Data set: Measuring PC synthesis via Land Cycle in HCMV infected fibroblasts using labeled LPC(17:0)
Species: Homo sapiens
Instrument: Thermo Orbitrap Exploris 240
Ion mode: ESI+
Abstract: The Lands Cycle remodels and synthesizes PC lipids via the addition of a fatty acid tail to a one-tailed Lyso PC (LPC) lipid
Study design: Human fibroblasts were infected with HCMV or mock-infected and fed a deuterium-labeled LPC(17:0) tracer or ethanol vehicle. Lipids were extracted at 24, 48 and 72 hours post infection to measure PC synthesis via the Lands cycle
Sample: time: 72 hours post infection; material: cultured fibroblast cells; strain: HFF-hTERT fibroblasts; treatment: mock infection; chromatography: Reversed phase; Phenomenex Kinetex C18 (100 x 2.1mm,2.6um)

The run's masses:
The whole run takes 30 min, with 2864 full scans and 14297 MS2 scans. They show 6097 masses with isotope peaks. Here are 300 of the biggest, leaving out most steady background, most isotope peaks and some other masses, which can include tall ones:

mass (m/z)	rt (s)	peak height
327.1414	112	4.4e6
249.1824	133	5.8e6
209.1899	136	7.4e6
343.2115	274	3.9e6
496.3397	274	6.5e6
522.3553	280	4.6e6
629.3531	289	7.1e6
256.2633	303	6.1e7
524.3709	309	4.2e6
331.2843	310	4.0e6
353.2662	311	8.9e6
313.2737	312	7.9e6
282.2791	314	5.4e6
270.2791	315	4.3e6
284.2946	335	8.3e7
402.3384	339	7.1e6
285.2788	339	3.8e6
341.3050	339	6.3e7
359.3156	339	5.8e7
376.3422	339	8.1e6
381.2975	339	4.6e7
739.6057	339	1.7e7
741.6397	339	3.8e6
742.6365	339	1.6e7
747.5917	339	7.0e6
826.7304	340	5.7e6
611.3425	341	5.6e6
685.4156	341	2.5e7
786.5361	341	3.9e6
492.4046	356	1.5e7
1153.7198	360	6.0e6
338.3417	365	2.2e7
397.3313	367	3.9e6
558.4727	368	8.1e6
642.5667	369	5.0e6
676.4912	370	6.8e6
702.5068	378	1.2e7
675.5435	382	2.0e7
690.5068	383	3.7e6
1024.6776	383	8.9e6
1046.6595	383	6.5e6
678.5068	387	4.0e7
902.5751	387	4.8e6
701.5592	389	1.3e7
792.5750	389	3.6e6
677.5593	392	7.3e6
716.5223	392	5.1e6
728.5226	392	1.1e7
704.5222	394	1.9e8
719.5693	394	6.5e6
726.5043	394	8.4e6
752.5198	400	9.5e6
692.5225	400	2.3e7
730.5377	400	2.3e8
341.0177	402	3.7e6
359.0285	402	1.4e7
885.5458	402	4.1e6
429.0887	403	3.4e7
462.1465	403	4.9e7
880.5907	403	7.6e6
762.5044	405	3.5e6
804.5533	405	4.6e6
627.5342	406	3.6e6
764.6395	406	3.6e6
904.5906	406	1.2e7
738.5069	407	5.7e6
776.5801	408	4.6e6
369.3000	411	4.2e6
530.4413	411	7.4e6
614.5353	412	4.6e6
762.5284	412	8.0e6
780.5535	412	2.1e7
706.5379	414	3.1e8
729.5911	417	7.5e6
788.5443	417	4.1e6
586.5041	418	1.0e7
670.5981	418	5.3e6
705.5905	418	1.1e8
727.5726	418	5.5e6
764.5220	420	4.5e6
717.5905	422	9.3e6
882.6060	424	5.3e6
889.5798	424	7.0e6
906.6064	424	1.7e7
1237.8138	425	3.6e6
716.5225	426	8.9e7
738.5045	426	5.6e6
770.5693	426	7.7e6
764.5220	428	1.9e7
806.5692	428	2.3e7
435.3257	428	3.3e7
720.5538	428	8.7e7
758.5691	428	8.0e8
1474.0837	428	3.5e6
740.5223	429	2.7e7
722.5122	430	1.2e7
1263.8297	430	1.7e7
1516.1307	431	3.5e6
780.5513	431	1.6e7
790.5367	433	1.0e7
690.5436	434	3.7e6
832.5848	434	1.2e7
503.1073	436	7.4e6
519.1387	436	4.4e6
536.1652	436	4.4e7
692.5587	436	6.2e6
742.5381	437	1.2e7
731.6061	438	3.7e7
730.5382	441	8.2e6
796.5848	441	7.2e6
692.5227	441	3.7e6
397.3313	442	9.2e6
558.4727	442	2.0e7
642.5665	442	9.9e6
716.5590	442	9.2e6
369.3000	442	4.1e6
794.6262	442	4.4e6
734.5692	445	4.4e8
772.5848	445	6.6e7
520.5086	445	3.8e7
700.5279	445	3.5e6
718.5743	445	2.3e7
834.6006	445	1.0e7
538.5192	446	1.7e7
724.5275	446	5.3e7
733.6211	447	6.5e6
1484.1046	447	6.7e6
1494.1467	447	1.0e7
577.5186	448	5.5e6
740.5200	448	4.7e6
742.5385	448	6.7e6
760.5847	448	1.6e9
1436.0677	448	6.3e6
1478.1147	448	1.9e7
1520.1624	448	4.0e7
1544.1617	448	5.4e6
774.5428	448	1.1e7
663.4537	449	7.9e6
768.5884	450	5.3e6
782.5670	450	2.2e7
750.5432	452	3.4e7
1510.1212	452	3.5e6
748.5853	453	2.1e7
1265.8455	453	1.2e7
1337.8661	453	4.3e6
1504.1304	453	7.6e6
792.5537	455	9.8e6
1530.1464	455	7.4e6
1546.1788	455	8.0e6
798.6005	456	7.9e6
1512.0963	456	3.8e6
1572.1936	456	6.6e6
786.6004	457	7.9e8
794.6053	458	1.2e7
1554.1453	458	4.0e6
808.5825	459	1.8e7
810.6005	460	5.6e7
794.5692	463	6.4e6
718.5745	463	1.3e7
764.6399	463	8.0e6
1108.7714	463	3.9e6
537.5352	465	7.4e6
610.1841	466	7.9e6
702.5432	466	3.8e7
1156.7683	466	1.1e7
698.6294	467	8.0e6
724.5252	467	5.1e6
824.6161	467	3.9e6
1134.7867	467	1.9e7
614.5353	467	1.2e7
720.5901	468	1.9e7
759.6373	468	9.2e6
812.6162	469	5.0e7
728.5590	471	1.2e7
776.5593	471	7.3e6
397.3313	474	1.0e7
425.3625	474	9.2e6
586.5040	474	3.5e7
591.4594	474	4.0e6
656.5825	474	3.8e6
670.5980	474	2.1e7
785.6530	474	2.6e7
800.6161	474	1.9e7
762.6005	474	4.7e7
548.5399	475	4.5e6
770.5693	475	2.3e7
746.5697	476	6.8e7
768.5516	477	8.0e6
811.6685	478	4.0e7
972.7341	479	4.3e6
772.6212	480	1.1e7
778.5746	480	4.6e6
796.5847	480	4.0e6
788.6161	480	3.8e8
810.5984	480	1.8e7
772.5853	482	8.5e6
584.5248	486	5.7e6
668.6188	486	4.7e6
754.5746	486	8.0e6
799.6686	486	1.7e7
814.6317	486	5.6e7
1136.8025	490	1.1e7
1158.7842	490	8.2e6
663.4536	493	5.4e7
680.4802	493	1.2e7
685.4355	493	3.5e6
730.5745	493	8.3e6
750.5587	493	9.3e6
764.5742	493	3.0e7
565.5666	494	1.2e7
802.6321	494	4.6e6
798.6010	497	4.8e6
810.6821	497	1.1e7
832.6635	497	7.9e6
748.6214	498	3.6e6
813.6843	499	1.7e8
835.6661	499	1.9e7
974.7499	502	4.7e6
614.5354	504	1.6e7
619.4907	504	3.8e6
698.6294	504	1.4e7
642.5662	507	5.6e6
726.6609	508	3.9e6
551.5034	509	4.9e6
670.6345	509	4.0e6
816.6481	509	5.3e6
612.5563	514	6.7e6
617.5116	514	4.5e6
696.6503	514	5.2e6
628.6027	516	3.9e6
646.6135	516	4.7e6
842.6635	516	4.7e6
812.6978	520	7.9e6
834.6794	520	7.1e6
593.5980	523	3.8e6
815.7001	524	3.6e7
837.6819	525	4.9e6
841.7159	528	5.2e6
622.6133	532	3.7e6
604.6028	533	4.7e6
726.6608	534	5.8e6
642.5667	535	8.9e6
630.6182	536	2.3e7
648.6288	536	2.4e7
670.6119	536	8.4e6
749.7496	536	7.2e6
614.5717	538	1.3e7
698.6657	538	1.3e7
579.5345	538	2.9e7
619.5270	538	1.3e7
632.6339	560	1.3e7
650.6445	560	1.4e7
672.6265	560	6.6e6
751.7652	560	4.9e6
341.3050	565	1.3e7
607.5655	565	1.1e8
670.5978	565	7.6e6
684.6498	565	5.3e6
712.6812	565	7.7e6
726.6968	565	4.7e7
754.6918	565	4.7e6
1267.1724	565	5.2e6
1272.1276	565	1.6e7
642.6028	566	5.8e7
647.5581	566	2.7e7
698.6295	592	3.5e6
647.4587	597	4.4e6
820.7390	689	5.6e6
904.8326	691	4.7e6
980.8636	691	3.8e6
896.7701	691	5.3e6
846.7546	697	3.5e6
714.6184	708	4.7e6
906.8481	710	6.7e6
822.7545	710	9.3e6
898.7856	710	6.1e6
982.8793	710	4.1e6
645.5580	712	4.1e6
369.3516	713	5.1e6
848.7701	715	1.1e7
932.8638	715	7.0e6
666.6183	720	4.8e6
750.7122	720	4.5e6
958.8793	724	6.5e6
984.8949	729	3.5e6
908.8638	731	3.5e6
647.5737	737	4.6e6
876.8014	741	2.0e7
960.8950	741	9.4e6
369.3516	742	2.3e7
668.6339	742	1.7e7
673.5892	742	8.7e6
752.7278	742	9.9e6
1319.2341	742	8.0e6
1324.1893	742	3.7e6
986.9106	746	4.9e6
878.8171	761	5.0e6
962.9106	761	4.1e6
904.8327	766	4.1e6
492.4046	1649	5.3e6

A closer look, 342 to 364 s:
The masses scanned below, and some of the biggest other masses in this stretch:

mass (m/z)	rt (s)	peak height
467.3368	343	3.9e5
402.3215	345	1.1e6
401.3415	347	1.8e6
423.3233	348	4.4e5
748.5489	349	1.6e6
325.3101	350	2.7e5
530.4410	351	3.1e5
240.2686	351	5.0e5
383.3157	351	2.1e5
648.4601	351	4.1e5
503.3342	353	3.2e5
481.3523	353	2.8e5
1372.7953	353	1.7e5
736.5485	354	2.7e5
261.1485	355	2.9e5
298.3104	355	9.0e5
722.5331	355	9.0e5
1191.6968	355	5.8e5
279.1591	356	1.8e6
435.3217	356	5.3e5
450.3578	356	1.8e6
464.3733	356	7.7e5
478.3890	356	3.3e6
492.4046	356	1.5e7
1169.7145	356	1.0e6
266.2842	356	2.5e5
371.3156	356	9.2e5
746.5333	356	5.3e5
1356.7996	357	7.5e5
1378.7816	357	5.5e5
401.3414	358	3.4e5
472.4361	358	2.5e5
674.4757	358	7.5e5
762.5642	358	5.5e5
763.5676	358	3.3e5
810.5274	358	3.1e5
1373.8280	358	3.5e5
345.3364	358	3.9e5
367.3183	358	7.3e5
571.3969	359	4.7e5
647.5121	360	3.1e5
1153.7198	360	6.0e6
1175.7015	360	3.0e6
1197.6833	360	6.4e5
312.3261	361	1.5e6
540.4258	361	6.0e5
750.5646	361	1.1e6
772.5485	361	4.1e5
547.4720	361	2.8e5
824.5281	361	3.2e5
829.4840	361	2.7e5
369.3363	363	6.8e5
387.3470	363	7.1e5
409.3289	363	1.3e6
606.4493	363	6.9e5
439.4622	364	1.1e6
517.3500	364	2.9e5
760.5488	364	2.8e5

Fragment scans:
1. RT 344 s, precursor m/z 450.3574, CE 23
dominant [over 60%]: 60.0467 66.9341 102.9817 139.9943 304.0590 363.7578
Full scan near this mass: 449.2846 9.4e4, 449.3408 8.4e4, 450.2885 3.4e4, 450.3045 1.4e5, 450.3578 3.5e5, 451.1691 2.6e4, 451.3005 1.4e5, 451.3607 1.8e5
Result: Ion formula probably C27H48NO4+. This scan alone may not settle the call.

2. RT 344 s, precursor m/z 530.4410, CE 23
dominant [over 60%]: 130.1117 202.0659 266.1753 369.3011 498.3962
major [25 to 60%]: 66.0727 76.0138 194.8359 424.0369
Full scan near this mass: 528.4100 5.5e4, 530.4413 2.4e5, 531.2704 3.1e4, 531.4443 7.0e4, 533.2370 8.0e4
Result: Ion formula probably C30H60NO6+.

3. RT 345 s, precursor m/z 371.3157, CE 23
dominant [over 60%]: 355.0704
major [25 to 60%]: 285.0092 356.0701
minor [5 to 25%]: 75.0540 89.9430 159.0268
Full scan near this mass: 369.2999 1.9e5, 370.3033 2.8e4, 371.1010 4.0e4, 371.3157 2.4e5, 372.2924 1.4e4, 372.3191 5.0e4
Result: Likely siloxane background ion. Confidence 0.95.

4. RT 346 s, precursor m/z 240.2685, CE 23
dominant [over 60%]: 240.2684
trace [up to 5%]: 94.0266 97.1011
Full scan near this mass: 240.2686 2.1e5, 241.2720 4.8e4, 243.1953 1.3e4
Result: The ion is C16H34N+. This scan alone may not settle the call. Confidence 0.97.
Fragment ions: 97.1011 = C7H13+ loss of C9H21N; 240.2684 = C16H34N+ precursor

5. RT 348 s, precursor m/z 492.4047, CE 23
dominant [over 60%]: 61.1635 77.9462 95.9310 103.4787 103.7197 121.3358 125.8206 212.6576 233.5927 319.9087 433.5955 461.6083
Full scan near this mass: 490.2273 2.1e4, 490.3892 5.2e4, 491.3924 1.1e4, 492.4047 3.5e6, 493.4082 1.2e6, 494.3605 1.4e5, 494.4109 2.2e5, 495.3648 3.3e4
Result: Ion formula probably C30H54NO4+. This scan alone may not settle the call. Much of the strong signal is not assigned to this ion.

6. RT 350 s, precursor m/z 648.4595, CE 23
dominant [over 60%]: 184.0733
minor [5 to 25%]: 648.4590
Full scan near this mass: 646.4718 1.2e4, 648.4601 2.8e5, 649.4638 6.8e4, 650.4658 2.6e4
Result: PC 26:1, C34H66NO8P, [M+H]+; phosphatidylcholine by its class-specific fragments.
Fragment ions: 184.0733 = C5H15NO4P+; 648.4590 = C34H67NO8P+ precursor

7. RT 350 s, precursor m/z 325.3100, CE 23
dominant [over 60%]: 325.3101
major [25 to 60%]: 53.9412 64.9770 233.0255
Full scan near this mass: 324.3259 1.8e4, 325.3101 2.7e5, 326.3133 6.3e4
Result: Ion formula probably C21H41O2+. This ion alone may not settle the call.

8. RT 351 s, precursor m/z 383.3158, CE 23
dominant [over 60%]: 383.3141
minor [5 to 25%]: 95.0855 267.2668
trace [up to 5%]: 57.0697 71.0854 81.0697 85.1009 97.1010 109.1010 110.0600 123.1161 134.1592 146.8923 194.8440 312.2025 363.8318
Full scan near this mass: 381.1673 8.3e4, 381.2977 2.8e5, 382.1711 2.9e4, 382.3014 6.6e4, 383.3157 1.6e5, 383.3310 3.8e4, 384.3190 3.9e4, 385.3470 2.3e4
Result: Ion formula probably C23H43O4+. Confidence 0.83.
Fragment ions: 57.0697 = C4H9+; 71.0854 = C5H11+; 81.0697 = C6H9+; 85.1009 = C6H13+; 95.0855 = C7H11+; 97.1010 = C7H13+; 109.1010 = C8H13+; 123.1161 = C9H15+; 383.3141 = C23H43O4+ precursor

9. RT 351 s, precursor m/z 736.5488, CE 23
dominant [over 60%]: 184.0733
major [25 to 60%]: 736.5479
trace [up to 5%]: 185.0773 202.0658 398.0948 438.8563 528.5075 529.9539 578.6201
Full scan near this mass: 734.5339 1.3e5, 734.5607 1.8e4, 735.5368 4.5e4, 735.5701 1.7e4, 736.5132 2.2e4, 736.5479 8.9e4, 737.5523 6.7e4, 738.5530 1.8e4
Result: Probably PS O-33:0, C39H78NO9P, as [M+H]+. Confidence 0.74.
Fragment ions: 184.0733 = C5H15NO4P+; 202.0658 = C15H8N+; 736.5479 = C39H79NO9P+ precursor

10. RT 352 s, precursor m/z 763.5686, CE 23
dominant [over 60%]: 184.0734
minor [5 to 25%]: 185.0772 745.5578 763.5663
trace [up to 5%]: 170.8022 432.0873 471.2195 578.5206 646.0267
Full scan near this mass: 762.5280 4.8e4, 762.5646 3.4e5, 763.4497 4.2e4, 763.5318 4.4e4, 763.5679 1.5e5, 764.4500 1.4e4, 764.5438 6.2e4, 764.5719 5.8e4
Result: Probably PS O-35:1, C41H80NO9P, as [M+H]+. What was isolated is the M+1 isotope of that ion. Confidence 0.77.

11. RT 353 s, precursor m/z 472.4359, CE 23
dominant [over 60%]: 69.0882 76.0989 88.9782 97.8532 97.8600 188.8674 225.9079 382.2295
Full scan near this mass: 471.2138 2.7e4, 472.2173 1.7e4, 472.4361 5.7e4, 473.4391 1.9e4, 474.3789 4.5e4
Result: Ion formula probably C28H58NO4+. This scan alone may not settle the call. Much of the strong signal is not assigned to this ion.

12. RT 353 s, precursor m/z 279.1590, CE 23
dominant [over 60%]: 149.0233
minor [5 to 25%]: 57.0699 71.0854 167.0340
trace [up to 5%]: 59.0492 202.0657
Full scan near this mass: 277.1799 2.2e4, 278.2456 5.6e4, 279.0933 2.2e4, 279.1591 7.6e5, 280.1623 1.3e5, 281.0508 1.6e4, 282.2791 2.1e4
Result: Tentatively MEHP, CCCCC(CC)COC(=O)c1ccccc1C(=O)O or a related isomer (C16H22O4, [M+H]+). Confidence 0.67. Class: Benzene and substituted derivatives.
Possible structures for C16H22O4 [M+H]+ (probability): MEHP, CCCCC(CC)COC(=O)c1ccccc1C(=O)O 0.33; Octyl hydrogen phthalate, CCCCCCCCOC(=O)c1ccccc1C(=O)O 0.04; none of these 0.63
Fragment ions: 57.0699 = C4H9+; 71.0854 = C5H11+; 149.0233 = C8H5O3+ loss of C8H18O; 167.0340 = C8H7O4+ loss of C8H16

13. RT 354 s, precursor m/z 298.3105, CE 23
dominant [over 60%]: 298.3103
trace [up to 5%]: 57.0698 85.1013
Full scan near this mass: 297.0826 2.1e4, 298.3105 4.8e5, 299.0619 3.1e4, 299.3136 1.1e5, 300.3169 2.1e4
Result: The ion is C19H40NO+. This scan alone may not settle the call. Confidence 0.98.
Fragment ions: 57.0698 = C4H9+; 85.1013 = C6H13+; 298.3103 = C19H40NO+ precursor

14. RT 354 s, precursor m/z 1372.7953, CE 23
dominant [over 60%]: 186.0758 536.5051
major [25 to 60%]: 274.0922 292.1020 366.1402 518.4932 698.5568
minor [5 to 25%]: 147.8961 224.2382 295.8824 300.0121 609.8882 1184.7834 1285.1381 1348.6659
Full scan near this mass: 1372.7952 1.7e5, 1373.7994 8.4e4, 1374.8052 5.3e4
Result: Ion formula probably C65H118N3O27+. Confidence 0.51.
Possible structures for C65H117N3O27 [M+H]+ (probability): GM2 t18:0/16:1, CCCCCCC=CCCCCCCCC(=O)NC(COC1OC(CO)C(OC2OC(CO)C(OC3OC(CO)C(O)C(O)C3NC(C)=O)C(OC3(C(=O)O)CC(O)C(NC(C)=O)C(C(O)C(O)CO)O3)C2O)C(O)C1O)C(O)C(O)CCCCCCCCCCCCCC 0.19; CCCCCCCCCCCCCC=CC(O)C(COC1OC(CO)C(OC2OC(CO)C(OC3OC(CO)C(O)C(O)C3NC(C)=O)C(OC3(C(=O)O)CC(O)C(NC(=O)CO)C(C(O)C(O)CO)O3)C2O)C(O)C1O)NC(=O)CCCCCCCCCCCCCCC 0.04; none of these 0.77
Fragment ions: 186.0758 = C8H12NO4+; 224.2382 = C15H30N+; 274.0922 = C11H16NO7+; 292.1020 = C11H18NO8+; 518.4932 = C34H64NO2+

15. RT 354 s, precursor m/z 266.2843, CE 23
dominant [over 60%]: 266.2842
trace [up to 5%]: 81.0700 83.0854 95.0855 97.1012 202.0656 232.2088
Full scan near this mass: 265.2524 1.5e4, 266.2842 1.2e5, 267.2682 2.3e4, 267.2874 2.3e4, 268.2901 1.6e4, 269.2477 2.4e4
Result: The ion is C18H36N+. Confidence 1.00.
Fragment ions: 81.0700 = C6H9+ loss of C12H27N; 83.0854 = C6H11+ loss of C12H25N; 95.0855 = C7H11+ loss of C11H25N; 97.1012 = C7H13+ loss of C11H23N; 266.2842 = C18H36N+ precursor

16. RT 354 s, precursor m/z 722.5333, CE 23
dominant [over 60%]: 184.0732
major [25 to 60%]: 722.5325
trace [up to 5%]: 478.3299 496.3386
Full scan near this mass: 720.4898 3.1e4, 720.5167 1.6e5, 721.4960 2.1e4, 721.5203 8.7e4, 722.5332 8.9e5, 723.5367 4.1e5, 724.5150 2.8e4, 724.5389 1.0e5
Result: Tentatively the lipid PC 30:0;O (C38H76NO9P, [M+H]+). Confidence 0.73.
Fragment ions: 184.0732 = C5H15NO4P+; 722.5325 = C38H77NO9P+ precursor

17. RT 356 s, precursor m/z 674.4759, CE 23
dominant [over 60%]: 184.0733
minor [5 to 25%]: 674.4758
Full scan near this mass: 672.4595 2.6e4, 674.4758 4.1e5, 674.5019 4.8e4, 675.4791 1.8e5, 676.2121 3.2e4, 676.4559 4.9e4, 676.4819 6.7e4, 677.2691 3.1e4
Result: Ion C36H69NO8P+, likely [M+H]+ of C36H68NO8P; structure open. Confidence 0.75. Class: Glycerophospholipids.
Fragment ions: 184.0733 = C5H15NO4P+; 674.4758 = C36H69NO8P+ precursor

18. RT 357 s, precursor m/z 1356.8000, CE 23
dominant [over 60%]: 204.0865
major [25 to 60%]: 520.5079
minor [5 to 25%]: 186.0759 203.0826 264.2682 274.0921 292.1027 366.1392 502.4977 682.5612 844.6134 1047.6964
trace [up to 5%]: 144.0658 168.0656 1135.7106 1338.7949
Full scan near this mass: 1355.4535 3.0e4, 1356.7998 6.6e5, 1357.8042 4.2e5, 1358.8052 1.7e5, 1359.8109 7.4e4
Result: Ion C65H118N3O26+, likely [M+H]+ of C65H117N3O26; structure open. Confidence 0.99. Class: Sphingolipids.
Possible structures for C65H117N3O26 [M+H]+ (probability): GM2 d18:1/16:0, CCCCCCCCCCCCCC=CC(O)C(COC1OC(CO)C(OC2OC(CO)C(OC3OC(CO)C(O)C(O)C3NC(C)=O)C(OC3(C(=O)O)CC(O)C(NC(C)=O)C(C(O)C(O)CO)O3)C2O)C(O)C1O)NC(=O)CCCCCCCCCCCCCCC 0.47; GM2 d20:1/14:0, CCCCCCCCCCCCCCCC=CC(O)C(COC1OC(CO)C(OC2OC(CO)C(OC3OC(CO)C(O)C(O)C3NC(C)=O)C(OC3(C(=O)O)CC(O)C(NC(C)=O)C(C(O)C(O)CO)O3)C2O)C(O)C1O)NC(=O)CCCCCCCCCCCCC 0.04; CCCCCCCCCCCCCC=CC(O)C(COC1OC(CO)C(OC2OC(CO)C(OC3OC(COC4(C(=O)O)CC(O)C(NC(C)=O)C(C(O)C(O)CO)O4)C(O)C(O)C3NC(C)=O)C(O)C2O)C(O)C1O)NC(=O)CCCCCCCCCCCCCCC 0.04; none of these 0.45
Fragment ions: 186.0759 = C8H12NO4+; 204.0865 = C8H14NO5+; 264.2682 = C18H34N+; 274.0921 = C11H16NO7+; 292.1027 = C11H18NO8+; 366.1392 = C14H24NO10+; 502.4977 = C34H64NO+; 844.6134 = C46H86NO12+; 1047.6964 = C54H99N2O17+

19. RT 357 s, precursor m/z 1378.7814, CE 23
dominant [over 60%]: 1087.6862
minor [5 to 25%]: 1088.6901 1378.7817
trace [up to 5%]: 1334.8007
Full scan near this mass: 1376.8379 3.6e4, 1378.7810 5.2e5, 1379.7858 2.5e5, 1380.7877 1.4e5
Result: Appears at about the same time as scan 18, and together they fit one molecule, C65H117N3O26, as [M+H]+ there and [M+Na]+ here. So this ion is probably C65H117N3NaO26+.
Possible structures for C65H117N3O26 [M+Na]+ (probability): GM2 d18:1/16:0, CCCCCCCCCCCCCC=CC(O)C(COC1OC(CO)C(OC2OC(CO)C(OC3OC(CO)C(O)C(O)C3NC(C)=O)C(OC3(C(=O)O)CC(O)C(NC(C)=O)C(C(O)C(O)CO)O3)C2O)C(O)C1O)NC(=O)CCCCCCCCCCCCCCC 0.45; GM2 d20:0/14:1, CCCCC=CCCCCCCCC(=O)NC(COC1OC(CO)C(OC2OC(CO)C(OC3OC(CO)C(O)C(O)C3NC(C)=O)C(OC3(C(=O)O)CC(O)C(NC(C)=O)C(C(O)C(O)CO)O3)C2O)C(O)C1O)C(O)CCCCCCCCCCCCCCCCC 0.15; CCCCCCCCCCCCCC=CC(O)C(COC1OC(CO)C(OC2OC(CO)C(OC3OC(COC4(C(=O)O)CC(O)C(NC(C)=O)C(C(O)C(O)CO)O4)C(O)C(O)C3NC(C)=O)C(O)C2O)C(O)C1O)NC(=O)CCCCCCCCCCCCCCC 0.06; none of these 0.34

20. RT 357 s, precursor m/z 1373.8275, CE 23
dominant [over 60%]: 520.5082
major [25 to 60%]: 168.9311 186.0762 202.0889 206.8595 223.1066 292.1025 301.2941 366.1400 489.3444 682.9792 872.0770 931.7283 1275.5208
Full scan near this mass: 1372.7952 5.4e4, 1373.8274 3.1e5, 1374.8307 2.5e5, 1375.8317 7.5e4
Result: Appears at about the same time as scan 18, and together they fit one molecule, C65H117N3O26, as [M+H]+ there and [M+NH4]+ here. That would make the ion C65H121N4O26+.

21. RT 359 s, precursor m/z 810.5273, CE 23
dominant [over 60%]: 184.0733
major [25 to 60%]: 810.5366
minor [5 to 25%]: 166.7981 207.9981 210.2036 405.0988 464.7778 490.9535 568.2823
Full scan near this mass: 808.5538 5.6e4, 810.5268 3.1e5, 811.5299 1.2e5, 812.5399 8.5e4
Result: Probably PS 38:5, C44H76NO10P, as [M+H]+. Confidence 0.74.
Fragment ions: 184.0733 = C5H15NO4P+; 810.5366 = C44H77NO10P+ precursor

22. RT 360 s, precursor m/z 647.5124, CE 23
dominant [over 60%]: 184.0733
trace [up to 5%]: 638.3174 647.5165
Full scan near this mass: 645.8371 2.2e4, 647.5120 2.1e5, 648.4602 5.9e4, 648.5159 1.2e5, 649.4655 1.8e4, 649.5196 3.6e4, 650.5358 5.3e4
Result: SM 30:1;O2, C35H71N2O6P, [M+H]+; sphingomyelin by its class-specific fragments.
Fragment ions: 184.0733 = C5H15NO4P+; 647.5165 = C35H72N2O6P+ precursor

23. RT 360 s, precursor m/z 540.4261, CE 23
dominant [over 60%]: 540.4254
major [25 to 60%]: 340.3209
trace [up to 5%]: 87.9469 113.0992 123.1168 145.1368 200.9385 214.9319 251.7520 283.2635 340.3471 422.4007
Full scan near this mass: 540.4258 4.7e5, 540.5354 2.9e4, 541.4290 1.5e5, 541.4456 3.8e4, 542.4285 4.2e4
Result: Ion C31H58NO6+, likely [M+H]+ of C31H57NO6; structure open. Confidence 0.90. Class: Fatty Acyls.
Possible structures for C31H57NO6 [M+H]+ (probability): CCCCCCCCCCCCCCCC(=O)OCCN1C(C)(C)CC(OC(=O)CCC(=O)O)CC1(C)C (in silico) 0.22; none of these 0.78
Fragment ions: 123.1168 = C9H15+; 340.3209 = C21H42NO2+; 540.4254 = C31H58NO6+ precursor

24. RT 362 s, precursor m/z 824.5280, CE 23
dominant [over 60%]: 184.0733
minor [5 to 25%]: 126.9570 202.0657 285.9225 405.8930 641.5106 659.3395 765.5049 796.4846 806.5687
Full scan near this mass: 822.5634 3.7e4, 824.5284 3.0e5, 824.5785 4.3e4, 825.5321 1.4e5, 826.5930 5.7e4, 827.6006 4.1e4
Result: The ion is C41H79NO13P+. Confidence 0.97. Class: Glycerophospholipids. This ion alone may not settle the call.
Fragment ions: 126.9570 = C4O3P+; 184.0733 = C5H15NO4P+; 202.0657 = C15H8N+; 285.9225 = C4HNO12P+; 641.5106 = C34H74O8P+ loss of C7H5NO5

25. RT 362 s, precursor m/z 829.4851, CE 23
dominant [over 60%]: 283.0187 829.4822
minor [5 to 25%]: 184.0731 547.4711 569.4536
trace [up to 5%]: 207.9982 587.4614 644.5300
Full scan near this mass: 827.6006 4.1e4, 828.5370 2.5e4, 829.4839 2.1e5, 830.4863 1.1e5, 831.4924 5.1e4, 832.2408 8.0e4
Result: Lipid PI 32:2 (C41H75O13P, [M+Na]+); chains and positions are not fixed. Confidence 0.96.
Fragment ions: 283.0187 = C6H13NaO9P+; 829.4822 = C41H75NaO13P+ precursor

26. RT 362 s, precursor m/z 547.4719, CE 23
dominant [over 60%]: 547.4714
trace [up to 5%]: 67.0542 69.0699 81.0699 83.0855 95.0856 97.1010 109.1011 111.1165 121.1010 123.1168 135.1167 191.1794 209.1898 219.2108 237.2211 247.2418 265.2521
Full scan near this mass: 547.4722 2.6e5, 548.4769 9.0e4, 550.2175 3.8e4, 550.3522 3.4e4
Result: Elutes with scan 25, whose fragments include this mass, so it may be a piece broken off in the ion source. Going by this scan only: Ion formula probably C35H63O4+. Confidence 0.84.
Fragment ions: 67.0542 = C5H7+; 69.0699 = C5H9+; 81.0699 = C6H9+; 83.0855 = C6H11+; 95.0856 = C7H11+; 97.1010 = C7H13+; 109.1011 = C8H13+; 111.1165 = C8H15+; 121.1010 = C9H13+; 123.1168 = C9H15+; 135.1167 = C10H15+; 191.1794 = C14H23+; 209.1898 = C14H25O+; 219.2108 = C16H27+; 237.2211 = C16H29O+; 247.2418 = C18H31+; 265.2521 = C18H33O+; 547.4714 = C35H63O4+ precursor

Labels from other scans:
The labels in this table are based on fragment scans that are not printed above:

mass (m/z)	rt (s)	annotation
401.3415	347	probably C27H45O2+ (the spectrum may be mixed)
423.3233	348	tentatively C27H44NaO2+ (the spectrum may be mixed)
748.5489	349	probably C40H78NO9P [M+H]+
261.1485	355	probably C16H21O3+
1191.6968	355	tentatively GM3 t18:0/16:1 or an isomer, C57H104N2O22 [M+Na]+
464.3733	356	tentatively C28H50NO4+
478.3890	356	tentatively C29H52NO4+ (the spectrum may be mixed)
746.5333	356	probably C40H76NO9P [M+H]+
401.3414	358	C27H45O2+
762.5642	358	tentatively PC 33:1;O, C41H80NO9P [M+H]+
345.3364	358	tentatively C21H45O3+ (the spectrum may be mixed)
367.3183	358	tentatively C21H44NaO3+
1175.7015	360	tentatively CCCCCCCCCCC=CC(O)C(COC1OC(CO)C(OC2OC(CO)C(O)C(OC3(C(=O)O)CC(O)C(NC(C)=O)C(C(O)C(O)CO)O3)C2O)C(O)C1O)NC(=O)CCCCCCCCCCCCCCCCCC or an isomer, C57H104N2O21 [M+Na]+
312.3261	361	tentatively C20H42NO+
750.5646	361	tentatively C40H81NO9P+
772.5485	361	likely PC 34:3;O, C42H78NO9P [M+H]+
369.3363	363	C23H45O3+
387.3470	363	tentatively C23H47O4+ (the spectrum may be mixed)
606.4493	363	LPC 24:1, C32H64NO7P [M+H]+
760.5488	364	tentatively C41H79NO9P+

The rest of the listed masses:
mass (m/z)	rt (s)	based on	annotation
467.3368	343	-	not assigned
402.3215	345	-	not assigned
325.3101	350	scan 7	tentatively C21H41O2+
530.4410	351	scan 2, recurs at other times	tentatively C30H60NO6+ (perhaps background, or a peak's tail)
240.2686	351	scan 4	probably C16H34N+
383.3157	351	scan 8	tentatively C23H43O4+
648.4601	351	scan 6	PC 26:1, C34H66NO8P [M+H]+
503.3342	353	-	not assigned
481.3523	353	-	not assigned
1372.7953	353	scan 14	tentatively C65H118N3O27+
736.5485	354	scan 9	likely PS O-33:0, C39H78NO9P [M+H]+
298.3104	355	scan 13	probably C19H40NO+
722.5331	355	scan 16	tentatively PC 30:0;O, C38H76NO9P [M+H]+
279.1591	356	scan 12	tentatively MEHP or an isomer, C16H22O4 [M+H]+, usually a lab contaminant
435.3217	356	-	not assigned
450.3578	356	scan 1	tentatively C27H48NO4+
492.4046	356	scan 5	tentatively C30H54NO4+ (the spectrum may be mixed)
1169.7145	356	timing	probably [M+H]+ of the molecule that gives 1191.6968 (tentatively GM3 t18:0/16:1 or an isomer)
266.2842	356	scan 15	C18H36N+
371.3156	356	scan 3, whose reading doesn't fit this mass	not assigned
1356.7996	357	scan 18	probably C65H117N3O26 [M+H]+
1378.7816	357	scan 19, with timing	probably [M+Na]+ of the molecule that gives 1356.7996 (C65H117N3O26)
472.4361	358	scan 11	tentatively C28H58NO4+ (the spectrum may be mixed)
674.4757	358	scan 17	probably C36H68NO8P [M+H]+
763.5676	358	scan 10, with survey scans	probably an isotope peak of 762.5642
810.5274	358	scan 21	likely PS 38:5, C44H76NO10P [M+H]+
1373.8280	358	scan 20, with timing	probably [M+NH4]+ of the molecule that gives 1356.7996 (C65H117N3O26)
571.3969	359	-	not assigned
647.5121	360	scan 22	SM 30:1;O2, C35H71N2O6P [M+H]+
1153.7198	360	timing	probably [M+H]+ of the molecule that gives 1175.7015 (C57H104N2O21)
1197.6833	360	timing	probably [M+2Na-H]+ of the molecule that gives 1175.7015 (C57H104N2O21)
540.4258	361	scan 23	probably C31H57NO6 [M+H]+
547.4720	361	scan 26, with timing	C35H63O4+, probably an in-source fragment of the molecule that gives 829.4840 (PI 32:2)
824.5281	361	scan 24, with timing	probably [M+NH4]+ of the molecule that gives 829.4840 (PI 32:2)
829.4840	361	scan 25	PI 32:2, C41H75O13P [M+Na]+
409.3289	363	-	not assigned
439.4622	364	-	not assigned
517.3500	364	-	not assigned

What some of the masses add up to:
- At 355 s, 2 masses probably come from one molecule, tentatively GM3 t18:0/16:1 or an isomer (C57H104N2O22): 1191.6968 [M+Na]+ and 1169.7145 [M+H]+.
- At 357 s, 3 masses probably come from one molecule, C65H117N3O26: 1356.7996 [M+H]+, 1378.7816 [M+Na]+ and 1373.8280 [M+NH4]+.
- At 360 s, 3 masses probably come from one molecule, tentatively CCCCCCCCCCC=CC(O)C(COC1OC(CO)C(OC2OC(CO)C(O)C(OC3(C(=O)O)CC(O)C(NC(C)=O)C(C(O)C(O)CO)O3)C2O)C(O)C1O)NC(=O)CCCCCCCCCCCCCCCCCC or an isomer (C57H104N2O21): 1175.7015 [M+Na]+, 1153.7198 [M+H]+ and 1197.6833 [M+2Na-H]+.
- At 361 s, 3 masses probably come from one molecule, PI 32:2 (C41H75O13P): 829.4840 [M+Na]+, 824.5281 [M+NH4]+ and 547.4720 fragment.